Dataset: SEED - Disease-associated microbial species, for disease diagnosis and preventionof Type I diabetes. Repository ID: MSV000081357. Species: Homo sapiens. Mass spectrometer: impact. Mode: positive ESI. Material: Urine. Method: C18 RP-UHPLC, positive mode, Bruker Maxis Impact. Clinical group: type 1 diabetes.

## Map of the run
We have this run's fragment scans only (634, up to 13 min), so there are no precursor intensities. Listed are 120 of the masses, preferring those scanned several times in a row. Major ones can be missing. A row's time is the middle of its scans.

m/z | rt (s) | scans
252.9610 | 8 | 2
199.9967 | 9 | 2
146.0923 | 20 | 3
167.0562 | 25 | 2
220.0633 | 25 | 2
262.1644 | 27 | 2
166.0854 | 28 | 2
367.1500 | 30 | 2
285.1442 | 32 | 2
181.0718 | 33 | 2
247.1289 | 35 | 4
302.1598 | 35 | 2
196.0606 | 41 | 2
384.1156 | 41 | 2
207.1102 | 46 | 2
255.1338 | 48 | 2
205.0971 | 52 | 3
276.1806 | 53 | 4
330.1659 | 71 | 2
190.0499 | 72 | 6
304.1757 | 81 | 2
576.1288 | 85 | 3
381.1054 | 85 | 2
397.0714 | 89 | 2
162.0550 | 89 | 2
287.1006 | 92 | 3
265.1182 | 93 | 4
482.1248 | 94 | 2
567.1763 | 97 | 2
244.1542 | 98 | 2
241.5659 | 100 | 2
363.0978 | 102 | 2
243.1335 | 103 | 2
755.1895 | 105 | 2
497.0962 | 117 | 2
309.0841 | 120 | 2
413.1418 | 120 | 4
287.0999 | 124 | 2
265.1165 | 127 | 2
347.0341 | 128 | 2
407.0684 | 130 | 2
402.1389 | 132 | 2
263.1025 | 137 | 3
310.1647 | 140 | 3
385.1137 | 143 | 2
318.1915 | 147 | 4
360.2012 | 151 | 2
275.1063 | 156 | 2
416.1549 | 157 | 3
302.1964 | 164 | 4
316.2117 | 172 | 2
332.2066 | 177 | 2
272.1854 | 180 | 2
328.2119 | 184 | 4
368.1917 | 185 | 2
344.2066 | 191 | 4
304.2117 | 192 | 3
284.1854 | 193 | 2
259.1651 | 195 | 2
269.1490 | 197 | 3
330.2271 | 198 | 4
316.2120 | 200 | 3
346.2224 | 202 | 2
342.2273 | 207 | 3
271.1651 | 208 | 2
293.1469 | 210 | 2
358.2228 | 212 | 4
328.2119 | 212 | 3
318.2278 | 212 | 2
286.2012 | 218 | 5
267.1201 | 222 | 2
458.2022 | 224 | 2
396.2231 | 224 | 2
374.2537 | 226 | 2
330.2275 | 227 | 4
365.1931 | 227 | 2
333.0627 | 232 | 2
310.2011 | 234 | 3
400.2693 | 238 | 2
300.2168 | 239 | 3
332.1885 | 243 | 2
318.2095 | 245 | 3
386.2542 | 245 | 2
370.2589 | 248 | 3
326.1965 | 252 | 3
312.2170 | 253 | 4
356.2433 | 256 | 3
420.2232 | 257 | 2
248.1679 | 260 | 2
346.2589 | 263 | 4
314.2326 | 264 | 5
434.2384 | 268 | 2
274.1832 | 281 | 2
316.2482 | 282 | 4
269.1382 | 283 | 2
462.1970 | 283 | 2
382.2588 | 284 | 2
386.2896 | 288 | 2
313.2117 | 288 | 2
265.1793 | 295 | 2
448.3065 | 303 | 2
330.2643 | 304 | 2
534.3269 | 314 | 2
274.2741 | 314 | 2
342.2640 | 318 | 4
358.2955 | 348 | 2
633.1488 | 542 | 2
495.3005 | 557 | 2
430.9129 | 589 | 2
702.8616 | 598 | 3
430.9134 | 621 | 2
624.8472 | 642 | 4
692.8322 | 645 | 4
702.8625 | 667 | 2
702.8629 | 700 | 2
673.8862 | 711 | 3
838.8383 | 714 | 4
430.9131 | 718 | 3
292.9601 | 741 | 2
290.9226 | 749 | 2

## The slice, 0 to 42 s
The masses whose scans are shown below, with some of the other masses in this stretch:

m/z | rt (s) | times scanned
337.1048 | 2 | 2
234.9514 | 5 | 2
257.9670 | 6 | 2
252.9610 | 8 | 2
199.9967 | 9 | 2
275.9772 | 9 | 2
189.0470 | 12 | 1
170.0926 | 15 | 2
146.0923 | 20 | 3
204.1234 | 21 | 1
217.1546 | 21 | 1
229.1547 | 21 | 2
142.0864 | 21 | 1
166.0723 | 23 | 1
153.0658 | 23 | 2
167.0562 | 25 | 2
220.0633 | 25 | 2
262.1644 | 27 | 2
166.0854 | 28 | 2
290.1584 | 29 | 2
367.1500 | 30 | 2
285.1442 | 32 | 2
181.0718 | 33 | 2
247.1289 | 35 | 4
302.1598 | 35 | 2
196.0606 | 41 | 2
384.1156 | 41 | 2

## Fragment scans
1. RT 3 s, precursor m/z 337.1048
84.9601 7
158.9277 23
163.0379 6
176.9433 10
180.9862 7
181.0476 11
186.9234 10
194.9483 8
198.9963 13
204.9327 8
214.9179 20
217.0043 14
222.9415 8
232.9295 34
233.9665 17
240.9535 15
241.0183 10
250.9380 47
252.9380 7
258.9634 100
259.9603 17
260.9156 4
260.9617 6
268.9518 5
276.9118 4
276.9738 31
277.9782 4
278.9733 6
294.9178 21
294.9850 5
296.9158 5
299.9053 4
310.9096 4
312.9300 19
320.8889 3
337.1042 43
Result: Best ion formula, uncertain: C18H18NaO5+. Another ion of the same compound would help confirm this. Some main peaks are unassigned, so the spectrum may be mixed.

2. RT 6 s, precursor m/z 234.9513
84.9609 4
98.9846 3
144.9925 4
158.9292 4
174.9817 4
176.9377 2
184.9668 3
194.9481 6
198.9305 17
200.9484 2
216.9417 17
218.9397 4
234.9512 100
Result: Likely inorganic or metal-containing ion. (p = 0.80)

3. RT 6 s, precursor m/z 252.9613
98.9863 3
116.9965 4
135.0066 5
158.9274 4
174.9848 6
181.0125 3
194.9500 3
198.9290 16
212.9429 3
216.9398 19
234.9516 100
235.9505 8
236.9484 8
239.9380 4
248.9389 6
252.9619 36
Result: Likely inorganic or metal-containing ion. (p = 0.80)

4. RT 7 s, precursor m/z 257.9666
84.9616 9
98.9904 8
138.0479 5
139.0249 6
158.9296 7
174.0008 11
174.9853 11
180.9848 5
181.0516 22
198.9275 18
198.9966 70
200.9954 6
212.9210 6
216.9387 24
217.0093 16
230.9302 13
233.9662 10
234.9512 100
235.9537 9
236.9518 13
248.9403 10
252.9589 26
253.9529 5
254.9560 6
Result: Likely inorganic or metal-containing ion. (p = 0.80)

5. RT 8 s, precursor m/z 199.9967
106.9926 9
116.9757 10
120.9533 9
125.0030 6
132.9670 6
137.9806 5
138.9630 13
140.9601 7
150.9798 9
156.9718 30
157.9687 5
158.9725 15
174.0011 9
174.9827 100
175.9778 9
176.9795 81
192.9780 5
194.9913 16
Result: Likely inorganic or metal-containing ion. (p = 0.80)

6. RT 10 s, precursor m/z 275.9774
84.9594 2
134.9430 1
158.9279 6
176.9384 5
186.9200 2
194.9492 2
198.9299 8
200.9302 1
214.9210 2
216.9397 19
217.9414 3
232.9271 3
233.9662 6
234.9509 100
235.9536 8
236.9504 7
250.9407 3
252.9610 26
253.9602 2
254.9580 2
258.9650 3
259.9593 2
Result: Likely inorganic or metal-containing ion. (p = 0.80)

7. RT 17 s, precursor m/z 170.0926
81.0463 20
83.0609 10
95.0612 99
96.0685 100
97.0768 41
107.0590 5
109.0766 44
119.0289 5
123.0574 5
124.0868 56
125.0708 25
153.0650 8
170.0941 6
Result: [M+H]+ of C7H11N3O2, probably 3-methylhistidine, Cn1cncc1CC(N)C(=O)O. (p = 0.75). Likely class: Carboxylic acids and derivatives.
Peak formulas, by exact mass: 170.0941 C7H12N3O2+ (precursor) | 125.0708 C6H9N2O+ (CH3NO lost) | 124.0868 C6H10N3+ (CH2O2 lost) | 109.0766 C6H9N2+ (CH3NO2 lost) | 97.0768 C5H9N2+ from *Cc1cncn1C | 95.0612 C5H7N2+ from *Cc1cncn1C | 83.0609 C4H7N2+ from *c1cncn1C
Structure candidates for C7H11N3O2 [M+H]+, most likely first: 0.75 3-methylhistidine, Cn1cncc1CC(N)C(=O)O | 0.05 1-Methyl-L-histidine, Cn1cnc(CC(N)C(=O)O)c1 | 0.20 none of these

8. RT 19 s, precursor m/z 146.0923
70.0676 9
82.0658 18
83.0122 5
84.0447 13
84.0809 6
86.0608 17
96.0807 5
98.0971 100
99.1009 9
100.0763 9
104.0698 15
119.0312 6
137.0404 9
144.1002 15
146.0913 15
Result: Likely formula C5H11N3O2 ([M+H]+, ion C5H12N3O2+). Some main peaks are unassigned, so the spectrum may be mixed.

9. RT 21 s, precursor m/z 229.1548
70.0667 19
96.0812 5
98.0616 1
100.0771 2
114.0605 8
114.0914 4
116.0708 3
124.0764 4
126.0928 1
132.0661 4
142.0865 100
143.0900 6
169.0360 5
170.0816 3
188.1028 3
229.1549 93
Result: [M]+ of C11H21N2O3; best candidate, uncertain: Tmap, CC(C(=O)N1CCCC1C(=O)[O-])[N+](C)(C)C. (p = 0.65).
Peak formulas, by exact mass: 229.1549 C11H21N2O3+ (precursor) | 142.0865 C7H12NO2+ (C4H9NO lost) | 132.0661 C5H10NO3+ (C6H11N lost) | 124.0764 C7H10NO+ (C4H11NO2 lost) | 114.0914 C6H12NO+ (C5H9NO2 lost) | 96.0812 C6H10N+ (C5H11NO3 lost)
Structure candidates, most likely first: 0.65 Tmap, CC(C(=O)N1CCCC1C(=O)[O-])[N+](C)(C)C as [M]+ | 0.03 C[N+](C)(C)CCC(=O)N1CCCC1C(=O)O as [M]+ (in silico) | 0.32 none of these

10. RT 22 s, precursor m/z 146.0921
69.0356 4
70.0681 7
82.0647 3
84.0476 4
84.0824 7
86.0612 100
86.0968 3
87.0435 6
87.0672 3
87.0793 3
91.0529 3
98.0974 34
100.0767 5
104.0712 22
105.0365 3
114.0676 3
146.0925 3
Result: Best ion formula, uncertain: C5H12N3O2+. This scan alone may not settle the call.

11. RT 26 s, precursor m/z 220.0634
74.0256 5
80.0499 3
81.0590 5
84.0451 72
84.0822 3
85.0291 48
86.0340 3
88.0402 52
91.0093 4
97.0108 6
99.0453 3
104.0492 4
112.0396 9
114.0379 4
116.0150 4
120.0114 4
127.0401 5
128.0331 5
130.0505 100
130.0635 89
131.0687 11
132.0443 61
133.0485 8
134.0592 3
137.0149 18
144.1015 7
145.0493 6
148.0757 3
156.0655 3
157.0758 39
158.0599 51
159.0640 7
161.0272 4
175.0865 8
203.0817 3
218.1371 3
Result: Likely formula C8H13NO4S ([M+H]+, ion C8H14NO4S+). (p = 0.91). Likely class: Carboxylic acids and derivatives. This scan alone may not settle the call.
Peak formulas, by exact mass: 145.0493 C6H9O4+ (C2H5NS lost) | 144.1015 C7H14NO2+ (CO2S lost) | 132.0443 C8H6NO+ | 130.0505 C5H8NO3+ (C3H6OS lost) | 127.0401 C6H7O3+ (C2H7NOS lost) | 120.0114 C3H6NO2S+ (C5H8O2 lost) | 114.0379 C5H8NS+ (C3H6O4 lost) | 112.0396 C5H6NO2+ (C3H8O2S lost) | 104.0492 C7H6N+ | 97.0108 C5H5S+ (C3H9NO4 lost) | 88.0402 C3H6NO2+ (C5H8O2S lost) | 85.0291 C4H5O2+ (C4H9NO2S lost) | 84.0451 C4H6NO+ (C4H8O3S lost)

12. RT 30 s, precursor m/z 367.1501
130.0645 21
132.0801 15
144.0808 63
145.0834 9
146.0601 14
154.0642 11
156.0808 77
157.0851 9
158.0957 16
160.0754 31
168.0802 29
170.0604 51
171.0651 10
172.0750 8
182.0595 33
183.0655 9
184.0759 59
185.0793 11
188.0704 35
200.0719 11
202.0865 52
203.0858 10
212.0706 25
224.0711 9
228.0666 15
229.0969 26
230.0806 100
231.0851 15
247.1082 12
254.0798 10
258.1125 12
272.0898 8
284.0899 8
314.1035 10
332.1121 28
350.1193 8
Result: The ion at 184.0759 would be the monomer if this is a proton-bound dimer. Small ions: 156.0808 C11H10N+, 144.0808 C10H10N+.

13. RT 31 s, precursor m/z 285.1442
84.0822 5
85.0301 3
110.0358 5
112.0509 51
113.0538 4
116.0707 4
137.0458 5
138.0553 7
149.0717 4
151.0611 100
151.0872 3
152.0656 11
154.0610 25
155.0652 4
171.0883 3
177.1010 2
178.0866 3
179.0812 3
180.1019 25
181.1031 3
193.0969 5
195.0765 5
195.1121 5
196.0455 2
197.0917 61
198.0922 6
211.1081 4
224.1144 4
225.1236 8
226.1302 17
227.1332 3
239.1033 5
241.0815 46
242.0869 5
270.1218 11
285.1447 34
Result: [M+H]+ of C13H20N2O5, probably Palythene, CC=CNC1=C(OC)C(=NCC(=O)O)CC(O)(CO)C1. (p = 0.77). Likely class: Carboxylic acids and derivatives.
Peak formulas, by exact mass: 285.1447 C13H21N2O5+ (precursor) | 270.1218 C12H18N2O5+• | 241.0815 C10H13N2O5+ (C3H8 lost) | 239.1033 C11H15N2O4+ (C2H6O lost) | 225.1236 C11H17N2O3+ from *N=C1CC(O)(CO)CC(NC=CC)=C1OC | 197.0917 C9H13N2O3+ (C4H8O2 lost) | 195.0765 C9H11N2O3+ (C4H10O2 lost) | 193.0969 C10H13N2O2+ (C3H8O3 lost) | 180.1019 C10H14NO2+ (C3H7NO3 lost) | 151.0611 C5H11O5+ (C8H10N2 lost) | 149.0717 C8H9N2O+ (C5H12O4 lost) | 138.0553 C7H8NO2+ (C6H13NO3 lost)
Structure candidates for C13H20N2O5 [M+H]+, most likely first: 0.77 Palythene, CC=CNC1=C(OC)C(=NCC(=O)O)CC(O)(CO)C1 | 0.23 none of these

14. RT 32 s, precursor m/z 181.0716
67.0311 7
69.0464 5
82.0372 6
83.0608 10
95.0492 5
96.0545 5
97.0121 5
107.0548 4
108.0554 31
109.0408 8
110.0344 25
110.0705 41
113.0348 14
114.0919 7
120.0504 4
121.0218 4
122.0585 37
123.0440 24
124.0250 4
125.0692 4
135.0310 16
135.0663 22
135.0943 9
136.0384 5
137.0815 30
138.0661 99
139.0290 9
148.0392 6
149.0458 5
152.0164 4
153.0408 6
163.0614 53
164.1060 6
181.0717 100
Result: [M+H]+ of C7H8N4O2, probably Theobromine, Cn1cnc2c1c(=O)[nH]c(=O)n2C. (p = 0.86). Likely class: Imidazopyrimidines.
Peak formulas, by exact mass: 181.0717 C7H9N4O2+ (precursor) | 163.0614 C7H7N4O+ (H2O lost) | 153.0408 C5H5N4O2+ (C2H4 lost) | 149.0458 C6H5N4O+ (CH4O lost) | 138.0661 C6H8N3O+ (HNCO lost) | 137.0815 C6H9N4+ (CO2 lost) | 135.0663 C6H7N4+ (CH2O2 lost) | 135.0310 C5H3N4O+ (C2H6O lost) | 122.0585 C5H6N4+• | 113.0348 C4H5N2O2+ (C3H4N2 lost) | 110.0705 C5H8N3+ (C2HNO2 lost) | 110.0344 C4H4N3O+ (C3H5NO lost) | 109.0408 C5H5N2O+ (C2H4N2O lost) | 108.0554 C5H6N3+ (C2H3NO2 lost) | 83.0608 C4H7N2+ (C3H2N2O2 lost)
Structure candidates for C7H8N4O2 [M+H]+, most likely first: 0.86 Theobromine, Cn1cnc2c1c(=O)[nH]c(=O)n2C | 0.14 none of these

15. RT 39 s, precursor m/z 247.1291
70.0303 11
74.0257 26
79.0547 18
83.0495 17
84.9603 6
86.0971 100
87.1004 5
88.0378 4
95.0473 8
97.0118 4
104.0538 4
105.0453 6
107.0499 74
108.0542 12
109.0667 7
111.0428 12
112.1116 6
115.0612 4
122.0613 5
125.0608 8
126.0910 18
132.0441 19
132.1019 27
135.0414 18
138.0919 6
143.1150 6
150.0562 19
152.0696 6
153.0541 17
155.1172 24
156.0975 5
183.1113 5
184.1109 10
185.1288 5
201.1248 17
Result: Likely formula C10H18N2O5 ([M+H]+, ion C10H19N2O5+). (p = 0.78). Likely class: Carboxylic acids and derivatives.
Peak formulas, by exact mass: 185.1288 C9H17N2O2+ (CH2O3 lost) | 155.1172 C8H15N2O+ (C2H4O4 lost) | 153.0541 C8H9O3+ | 150.0562 C8H8NO2+ | 138.0919 C8H12NO+ (C2H7NO4 lost) | 132.1019 C6H14NO2+ (C4H5NO3 lost) | 132.0441 C8H6NO+ | 126.0910 C7H12NO+ (C3H7NO4 lost) | 125.0608 C7H9O2+ (C3H10N2O3 lost) | 112.1116 C7H14N+ (C3H5NO5 lost) | 107.0499 C7H7O+ | 105.0453 C6H5N2+ | 86.0971 C5H12N+ (C5H7NO5 lost) | 83.0495 C5H7O+ (C5H12N2O4 lost) | 79.0547 C6H7+ (C4H12N2O5 lost)
Structure candidates for C10H18N2O5 [M+H]+, most likely first: 0.14 Asp-Ile, CCC(C)C(NC(=O)C(N)CC(=O)O)C(=O)O | 0.06 beta-Aspartylleucine, CC(C)CC(NC(=O)CC(N)C(=O)O)C(=O)O | 0.06 Leu-Asp, CC(C)CC(N)C(=O)NC(CC(=O)O)C(=O)O | 0.04 beta-Asp-Ile, CCC(C)C(NC(=O)CC(N)C(=O)O)C(=O)O | 0.03 aspartylleucine, CC(C)CC(NC(=O)C(N)CC(=O)O)C(=O)O | 0.67 none of these

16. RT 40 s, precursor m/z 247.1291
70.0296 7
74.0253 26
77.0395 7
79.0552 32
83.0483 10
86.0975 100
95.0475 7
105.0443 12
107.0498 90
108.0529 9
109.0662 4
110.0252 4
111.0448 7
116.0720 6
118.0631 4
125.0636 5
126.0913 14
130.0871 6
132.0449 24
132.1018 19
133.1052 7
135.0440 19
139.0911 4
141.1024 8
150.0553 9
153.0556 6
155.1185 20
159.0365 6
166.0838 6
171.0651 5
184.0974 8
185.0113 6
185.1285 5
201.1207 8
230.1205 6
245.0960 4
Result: Likely formula C10H18N2O5 ([M+H]+, ion C10H19N2O5+). (p = 0.80).
Peak formulas, by exact mass: 185.1285 C9H17N2O2+ (CH2O3 lost) | 184.0974 C9H14NO3+ (CH5NO2 lost) | 171.0651 C8H11O4+ (C2H8N2O lost) | 155.1185 C8H15N2O+ (C2H4O4 lost) | 153.0556 C8H9O3+ | 150.0553 C8H8NO2+ | 141.1024 C7H13N2O+ (C3H6O4 lost) | 135.0440 C8H7O2+ | 132.1018 C6H14NO2+ (C4H5NO3 lost) | 132.0449 C8H6NO+ | 130.0871 C6H12NO2+ (C4H7NO3 lost) | 126.0913 C7H12NO+ (C3H7NO4 lost) | 111.0448 C6H7O2+ (C4H12N2O3 lost) | 107.0498 C7H7O+ | 105.0443 C6H5N2+ | 86.0975 C5H12N+ (C5H7NO5 lost) | 79.0552 C6H7+ (C4H12N2O5 lost) | 77.0395 C6H5+ | 70.0296 C3H4NO+ (C7H15NO4 lost)

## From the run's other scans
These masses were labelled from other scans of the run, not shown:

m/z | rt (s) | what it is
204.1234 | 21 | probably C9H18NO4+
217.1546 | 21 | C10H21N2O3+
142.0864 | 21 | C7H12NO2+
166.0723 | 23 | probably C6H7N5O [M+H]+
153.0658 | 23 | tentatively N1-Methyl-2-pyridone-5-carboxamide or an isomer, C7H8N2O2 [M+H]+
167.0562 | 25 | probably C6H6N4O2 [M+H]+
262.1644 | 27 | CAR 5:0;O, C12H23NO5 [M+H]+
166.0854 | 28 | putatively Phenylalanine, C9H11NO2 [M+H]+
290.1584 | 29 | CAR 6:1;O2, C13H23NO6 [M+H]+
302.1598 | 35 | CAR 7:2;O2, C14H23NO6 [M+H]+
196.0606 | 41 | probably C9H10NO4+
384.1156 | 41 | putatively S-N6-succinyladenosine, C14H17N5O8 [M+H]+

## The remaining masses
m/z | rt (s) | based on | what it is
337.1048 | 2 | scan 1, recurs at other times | tentatively C18H18NaO5+ (the spectrum may be mixed) (perhaps background, or a peak's tail)
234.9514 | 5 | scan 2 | probably an inorganic or metal-containing ion
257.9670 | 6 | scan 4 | probably an inorganic or metal-containing ion
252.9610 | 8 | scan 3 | probably an inorganic or metal-containing ion
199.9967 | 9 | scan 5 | probably an inorganic or metal-containing ion
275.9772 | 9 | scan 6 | probably an inorganic or metal-containing ion
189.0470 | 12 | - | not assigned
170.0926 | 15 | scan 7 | likely 3-methylhistidine, C7H11N3O2 [M+H]+
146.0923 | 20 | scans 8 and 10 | probably C5H11N3O2 [M+H]+ (the spectrum may be mixed)
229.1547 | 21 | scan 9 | tentatively Tmap, C11H21N2O3 [M]+
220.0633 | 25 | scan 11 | probably C8H13NO4S [M+H]+
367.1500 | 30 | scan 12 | not assigned
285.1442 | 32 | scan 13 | likely Palythene, C13H20N2O5 [M+H]+
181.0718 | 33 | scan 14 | likely Theobromine, C7H8N4O2 [M+H]+
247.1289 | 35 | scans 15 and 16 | probably C10H18N2O5 [M+H]+